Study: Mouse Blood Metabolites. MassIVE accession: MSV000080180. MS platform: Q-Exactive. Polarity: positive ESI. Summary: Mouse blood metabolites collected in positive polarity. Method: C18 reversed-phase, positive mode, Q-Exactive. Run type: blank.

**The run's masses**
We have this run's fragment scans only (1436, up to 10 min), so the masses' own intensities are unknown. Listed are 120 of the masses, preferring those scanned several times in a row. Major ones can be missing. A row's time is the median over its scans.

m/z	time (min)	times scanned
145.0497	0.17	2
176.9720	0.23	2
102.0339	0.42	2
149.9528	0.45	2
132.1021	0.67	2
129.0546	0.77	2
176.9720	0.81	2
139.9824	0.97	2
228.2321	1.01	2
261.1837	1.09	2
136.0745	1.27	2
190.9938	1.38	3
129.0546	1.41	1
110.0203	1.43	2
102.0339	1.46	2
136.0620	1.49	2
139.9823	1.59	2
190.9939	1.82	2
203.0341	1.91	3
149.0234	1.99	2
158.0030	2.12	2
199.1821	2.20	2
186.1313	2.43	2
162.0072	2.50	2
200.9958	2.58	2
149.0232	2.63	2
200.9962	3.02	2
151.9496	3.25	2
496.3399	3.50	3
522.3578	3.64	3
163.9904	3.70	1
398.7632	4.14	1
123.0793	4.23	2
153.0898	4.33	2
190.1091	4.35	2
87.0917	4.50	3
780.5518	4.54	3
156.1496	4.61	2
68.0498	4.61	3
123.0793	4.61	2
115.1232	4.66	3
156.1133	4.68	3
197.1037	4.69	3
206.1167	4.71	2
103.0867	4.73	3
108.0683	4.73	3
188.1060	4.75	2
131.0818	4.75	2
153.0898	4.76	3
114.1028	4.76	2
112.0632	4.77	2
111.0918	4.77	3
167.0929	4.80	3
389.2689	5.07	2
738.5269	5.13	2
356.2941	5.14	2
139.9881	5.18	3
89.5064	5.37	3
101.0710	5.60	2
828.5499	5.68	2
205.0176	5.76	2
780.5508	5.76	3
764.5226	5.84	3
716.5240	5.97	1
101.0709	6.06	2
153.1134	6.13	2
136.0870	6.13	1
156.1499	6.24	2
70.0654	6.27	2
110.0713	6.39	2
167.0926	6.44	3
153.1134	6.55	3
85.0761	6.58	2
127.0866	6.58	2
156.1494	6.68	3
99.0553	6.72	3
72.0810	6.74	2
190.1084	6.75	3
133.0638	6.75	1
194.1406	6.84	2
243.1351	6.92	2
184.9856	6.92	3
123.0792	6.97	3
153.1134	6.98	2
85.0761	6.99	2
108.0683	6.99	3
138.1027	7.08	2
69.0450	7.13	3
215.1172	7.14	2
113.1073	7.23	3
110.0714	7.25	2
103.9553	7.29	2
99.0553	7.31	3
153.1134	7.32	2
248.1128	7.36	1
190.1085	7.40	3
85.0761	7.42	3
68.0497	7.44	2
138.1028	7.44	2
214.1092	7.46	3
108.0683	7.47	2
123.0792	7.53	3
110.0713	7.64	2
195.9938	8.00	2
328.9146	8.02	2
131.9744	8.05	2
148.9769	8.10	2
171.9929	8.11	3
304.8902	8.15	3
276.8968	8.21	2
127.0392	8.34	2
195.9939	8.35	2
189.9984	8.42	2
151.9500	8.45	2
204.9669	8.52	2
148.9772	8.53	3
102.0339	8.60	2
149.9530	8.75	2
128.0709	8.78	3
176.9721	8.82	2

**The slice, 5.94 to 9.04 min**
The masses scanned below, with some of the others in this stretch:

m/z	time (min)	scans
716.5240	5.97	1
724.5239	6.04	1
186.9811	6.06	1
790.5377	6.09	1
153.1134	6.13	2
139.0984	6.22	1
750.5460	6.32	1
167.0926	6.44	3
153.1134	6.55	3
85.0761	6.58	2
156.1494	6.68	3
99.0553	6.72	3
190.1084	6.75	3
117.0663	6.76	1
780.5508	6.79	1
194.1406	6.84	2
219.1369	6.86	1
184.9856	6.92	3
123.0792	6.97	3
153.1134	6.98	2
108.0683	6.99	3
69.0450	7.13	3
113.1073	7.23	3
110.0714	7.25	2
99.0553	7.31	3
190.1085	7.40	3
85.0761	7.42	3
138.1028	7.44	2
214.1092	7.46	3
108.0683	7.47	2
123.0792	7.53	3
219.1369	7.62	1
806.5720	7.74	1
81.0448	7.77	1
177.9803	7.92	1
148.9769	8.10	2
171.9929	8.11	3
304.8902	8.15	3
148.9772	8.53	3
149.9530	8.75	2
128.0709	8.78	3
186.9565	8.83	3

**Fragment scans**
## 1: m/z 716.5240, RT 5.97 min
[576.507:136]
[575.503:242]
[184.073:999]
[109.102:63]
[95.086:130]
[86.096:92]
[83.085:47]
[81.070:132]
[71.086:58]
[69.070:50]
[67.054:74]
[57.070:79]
The ion is C39H75NO8P+. Estimated probability 1.00. Class: Glycerophospholipids.
Annotated peaks: 57.070 C4H9+; 67.054 C5H7+; 69.070 C5H9+; 71.086 C5H11+; 81.070 C6H9+; 83.085 C6H11+; 86.096 C5H12N+; 95.086 C7H11+; 109.102 C8H13+; 184.073 C5H15NO4P+; 575.503 C37H67O4+

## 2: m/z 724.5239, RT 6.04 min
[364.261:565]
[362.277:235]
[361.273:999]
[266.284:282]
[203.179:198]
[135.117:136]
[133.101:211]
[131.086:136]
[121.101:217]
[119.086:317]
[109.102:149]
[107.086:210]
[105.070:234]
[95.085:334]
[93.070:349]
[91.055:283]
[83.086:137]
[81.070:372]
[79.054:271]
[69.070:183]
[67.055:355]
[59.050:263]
The ion is C41H75NO7P+. Estimated probability 1.00.
Annotated peaks: 59.050 C3H7O+; 67.055 C5H7+; 69.070 C5H9+; 79.054 C6H7+; 81.070 C6H9+; 83.086 C6H11+; 91.055 C7H7+; 93.070 C7H9+; 95.085 C7H11+; 105.070 C8H9+; 107.086 C8H11+; 119.086 C9H11+; 121.101 C9H13+; 131.086 C10H11+; 133.101 C10H13+; 135.117 C10H15+; 203.179 C15H23+; 266.284 C18H36N+; 361.273 C23H37O3+; 364.261 C18H39NO4P+

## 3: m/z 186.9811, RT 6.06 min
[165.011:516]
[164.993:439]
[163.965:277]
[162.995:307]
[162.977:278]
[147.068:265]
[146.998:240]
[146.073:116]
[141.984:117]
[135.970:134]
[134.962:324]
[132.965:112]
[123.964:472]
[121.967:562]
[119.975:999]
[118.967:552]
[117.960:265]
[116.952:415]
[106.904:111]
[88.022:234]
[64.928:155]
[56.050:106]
Likely inorganic or metal-containing ion. This scan alone may not settle the call. Estimated probability 0.78.

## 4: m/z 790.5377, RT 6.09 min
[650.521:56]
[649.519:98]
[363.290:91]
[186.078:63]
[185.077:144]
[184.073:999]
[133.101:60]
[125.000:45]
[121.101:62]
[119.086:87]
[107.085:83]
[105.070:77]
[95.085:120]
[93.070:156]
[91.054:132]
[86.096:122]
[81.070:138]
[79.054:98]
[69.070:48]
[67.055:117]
The ion is C45H77NO8P+. Estimated probability 0.99. Class: Glycerophospholipids.
Annotated peaks: 67.055 C5H7+; 69.070 C5H9+; 79.054 C6H7+; 81.070 C6H9+; 86.096 C5H12N+; 91.054 C7H7+; 93.070 C7H9+; 95.085 C7H11+; 105.070 C8H9+; 107.085 C8H11+; 119.086 C9H11+; 121.101 C9H13+; 125.000 C2H6O4P+; 133.101 C10H13+; 184.073 C5H15NO4P+; 363.290 C23H39O3+

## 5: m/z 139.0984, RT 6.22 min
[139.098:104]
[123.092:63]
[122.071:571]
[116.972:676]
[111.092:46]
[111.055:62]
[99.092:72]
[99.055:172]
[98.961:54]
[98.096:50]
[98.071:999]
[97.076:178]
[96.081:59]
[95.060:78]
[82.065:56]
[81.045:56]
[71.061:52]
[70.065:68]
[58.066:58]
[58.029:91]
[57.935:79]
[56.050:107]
The ion is C6H11N4+. Estimated probability 1.00.
Annotated peaks: 56.050 C3H6N+ (C3H5N3 lost); 58.066 C3H8N+ (C3H3N3 lost); 70.065 C4H8N+ (C2H3N3 lost); 71.061 C3H7N2+ (C3H4N2 lost); 81.045 C4H5N2+ (C2H6N2 lost); 82.065 C5H8N+ (CH3N3 lost); 95.060 C5H7N2+ (CH4N2 lost); 97.076 C5H9N2+ (CH2N2 lost); 98.071 C4H8N3+ (C2H3N lost); 99.092 C5H11N2+ (CN2 lost); 122.071 C6H8N3+ (NH3 lost); 139.098 C6H11N4+ (precursor)

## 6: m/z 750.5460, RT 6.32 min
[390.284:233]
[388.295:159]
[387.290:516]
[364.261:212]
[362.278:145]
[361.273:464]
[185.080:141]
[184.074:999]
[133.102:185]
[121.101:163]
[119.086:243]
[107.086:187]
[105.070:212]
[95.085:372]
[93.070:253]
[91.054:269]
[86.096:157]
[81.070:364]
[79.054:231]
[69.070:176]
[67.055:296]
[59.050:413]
The ion is C43H77NO7P+. Estimated probability 0.98. Class: Glycerophospholipids.
Annotated peaks: 59.050 C3H7O+; 67.055 C5H7+; 69.070 C5H9+; 79.054 C6H7+; 81.070 C6H9+; 86.096 C5H12N+; 91.054 C7H7+; 93.070 C7H9+; 95.085 C7H11+; 105.070 C8H9+; 107.086 C8H11+; 119.086 C9H11+; 121.101 C9H13+; 133.102 C10H13+; 184.074 C5H15NO4P+; 361.273 C23H37O3+; 364.261 C18H39NO4P+; 387.290 C25H39O3+

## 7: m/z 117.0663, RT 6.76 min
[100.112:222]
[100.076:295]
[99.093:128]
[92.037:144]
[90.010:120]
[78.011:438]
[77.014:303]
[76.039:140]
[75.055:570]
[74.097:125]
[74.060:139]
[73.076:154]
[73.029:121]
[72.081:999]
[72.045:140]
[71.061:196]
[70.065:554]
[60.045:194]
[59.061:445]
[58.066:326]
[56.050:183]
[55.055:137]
Ion C4H9N2O2+, likely [M+H]+ of C4H8N2O2; structure open.

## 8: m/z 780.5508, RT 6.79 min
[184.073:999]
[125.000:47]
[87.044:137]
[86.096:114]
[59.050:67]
phosphatidylcholine; PC 36:5; C44H78NO8P; [M+H]+.
Annotated peaks: 59.050 C3H7O+; 86.096 C5H12N+; 87.044 C4H7O2+; 125.000 C2H6O4P+; 184.073 C5H15NO4P+

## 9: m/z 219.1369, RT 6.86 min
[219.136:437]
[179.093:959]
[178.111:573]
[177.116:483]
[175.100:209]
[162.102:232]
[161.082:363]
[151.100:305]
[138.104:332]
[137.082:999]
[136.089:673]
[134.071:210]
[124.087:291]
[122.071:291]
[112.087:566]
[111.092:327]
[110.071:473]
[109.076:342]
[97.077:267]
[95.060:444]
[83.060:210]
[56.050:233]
The ion is C10H15N6+. Estimated probability 0.97.
Annotated peaks: 56.050 C3H6N+; 83.060 C4H7N2+; 95.060 C5H7N2+; 97.077 C5H9N2+; 109.076 C6H9N2+; 110.071 C5H8N3+; 111.092 C6H11N2+; 112.087 C5H10N3+; 122.071 C6H8N3+ (C4H7N3 lost); 124.087 C6H10N3+ (C4H5N3 lost); 134.071 C7H8N3+ (C3H7N3 lost); 137.082 C6H9N4+ (C4H6N2 lost); 161.082 C8H9N4+ (C2H6N2 lost); 162.102 C9H12N3+ (CH3N3 lost); 219.136 C10H15N6+ (precursor)

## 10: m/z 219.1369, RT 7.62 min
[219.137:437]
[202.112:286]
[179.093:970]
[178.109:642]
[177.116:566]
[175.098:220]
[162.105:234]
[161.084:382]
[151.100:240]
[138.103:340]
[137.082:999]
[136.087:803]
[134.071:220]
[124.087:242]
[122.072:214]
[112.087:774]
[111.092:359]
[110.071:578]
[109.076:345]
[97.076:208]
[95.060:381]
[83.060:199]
The ion is C10H15N6+. Estimated probability 0.97.
Annotated peaks: 83.060 C4H7N2+; 95.060 C5H7N2+; 97.076 C5H9N2+; 109.076 C6H9N2+; 110.071 C5H8N3+; 111.092 C6H11N2+; 112.087 C5H10N3+; 122.072 C6H8N3+ (C4H7N3 lost); 124.087 C6H10N3+ (C4H5N3 lost); 134.071 C7H8N3+ (C3H7N3 lost); 136.087 C7H10N3+ (C3H5N3 lost); 137.082 C6H9N4+ (C4H6N2 lost); 138.103 C7H12N3+ (C3H3N3 lost); 175.098 C9H11N4+ (CH4N2 lost); 178.109 C8H12N5+ (C2H3N lost); 219.137 C10H15N6+ (precursor)

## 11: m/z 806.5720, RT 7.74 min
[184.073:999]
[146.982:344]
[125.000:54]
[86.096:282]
Tentative composition C44H82NNaO8P+. Estimated probability 0.60. Class: Glycerophospholipids.
Annotated peaks: 86.096 C5H12N+; 146.982 C2H5NaO4P+

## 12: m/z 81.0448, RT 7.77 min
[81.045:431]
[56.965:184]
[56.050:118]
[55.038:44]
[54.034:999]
Ion C4H5N2+, likely [M+H]+ of C4H4N2; structure open. Estimated probability 0.88.
Candidates, with the chance of each: Pyrimidine, c1cncnc1 as [M+H]+, p=0.09; 1H-imidazol-5-ylmethanol, OCc1cnc[nH]1 as [M+H-H2O]+, p=0.07; Pyrazine, c1cnccn1 as [M+H]+, p=0.03; none of these, p=0.81
Annotated peaks: 54.034 C3H4N+ (HCN lost); 81.045 C4H5N2+ (precursor)

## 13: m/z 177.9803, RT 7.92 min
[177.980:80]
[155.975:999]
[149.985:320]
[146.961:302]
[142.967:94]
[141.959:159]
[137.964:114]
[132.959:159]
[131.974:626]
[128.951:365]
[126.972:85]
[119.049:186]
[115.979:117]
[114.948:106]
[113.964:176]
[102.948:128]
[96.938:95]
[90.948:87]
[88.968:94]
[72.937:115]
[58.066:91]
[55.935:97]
Likely inorganic or metal-containing ion. Estimated probability 0.80.

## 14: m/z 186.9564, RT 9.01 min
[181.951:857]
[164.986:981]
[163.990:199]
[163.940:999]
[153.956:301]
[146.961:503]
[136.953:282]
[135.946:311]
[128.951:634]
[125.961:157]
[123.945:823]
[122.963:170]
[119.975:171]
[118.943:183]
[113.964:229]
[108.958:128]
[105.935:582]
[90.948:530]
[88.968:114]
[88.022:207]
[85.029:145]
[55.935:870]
Likely inorganic or metal-containing ion. Estimated probability 0.80.

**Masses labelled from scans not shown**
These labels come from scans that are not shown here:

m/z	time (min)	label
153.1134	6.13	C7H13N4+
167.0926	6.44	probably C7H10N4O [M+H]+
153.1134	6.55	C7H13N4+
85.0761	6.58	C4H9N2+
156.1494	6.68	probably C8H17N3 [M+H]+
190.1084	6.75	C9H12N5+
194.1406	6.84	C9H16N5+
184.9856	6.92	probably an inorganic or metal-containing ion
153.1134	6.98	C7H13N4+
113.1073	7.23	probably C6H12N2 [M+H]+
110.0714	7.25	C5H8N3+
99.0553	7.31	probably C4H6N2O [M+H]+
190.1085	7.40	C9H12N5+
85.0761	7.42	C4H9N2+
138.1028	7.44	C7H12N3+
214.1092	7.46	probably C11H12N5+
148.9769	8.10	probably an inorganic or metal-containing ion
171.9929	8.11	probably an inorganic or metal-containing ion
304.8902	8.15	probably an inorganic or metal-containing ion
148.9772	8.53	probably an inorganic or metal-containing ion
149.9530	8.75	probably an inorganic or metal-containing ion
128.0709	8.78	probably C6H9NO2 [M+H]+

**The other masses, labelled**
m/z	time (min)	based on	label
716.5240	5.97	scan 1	C39H75NO8P+
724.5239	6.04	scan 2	C41H75NO7P+
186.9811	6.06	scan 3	probably an inorganic or metal-containing ion
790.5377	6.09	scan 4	C45H77NO8P+
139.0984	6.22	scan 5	C6H11N4+
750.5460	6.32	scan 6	C43H77NO7P+
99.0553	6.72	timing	probably [M+H-H2O]+ of the molecule that gives 117.0663 (C4H8N2O2)
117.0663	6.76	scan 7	probably C4H8N2O2 [M+H]+
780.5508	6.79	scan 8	PC 36:5, C44H78NO8P [M+H]+
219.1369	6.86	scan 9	C10H15N6+
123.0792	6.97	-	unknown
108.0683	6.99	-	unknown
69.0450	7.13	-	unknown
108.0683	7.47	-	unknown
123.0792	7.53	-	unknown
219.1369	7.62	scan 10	C10H15N6+
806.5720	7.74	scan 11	tentatively C44H82NNaO8P+
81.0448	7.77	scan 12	probably C4H4N2 [M+H]+
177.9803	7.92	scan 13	probably an inorganic or metal-containing ion
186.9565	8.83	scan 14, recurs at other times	probably an inorganic or metal-containing ion (perhaps background, or a peak's tail)

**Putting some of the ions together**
- At 6.76 min, 2 masses probably come from one molecule, C4H8N2O2: 117.0663 [M+H]+ and 99.0553 [M+H-H2O]+.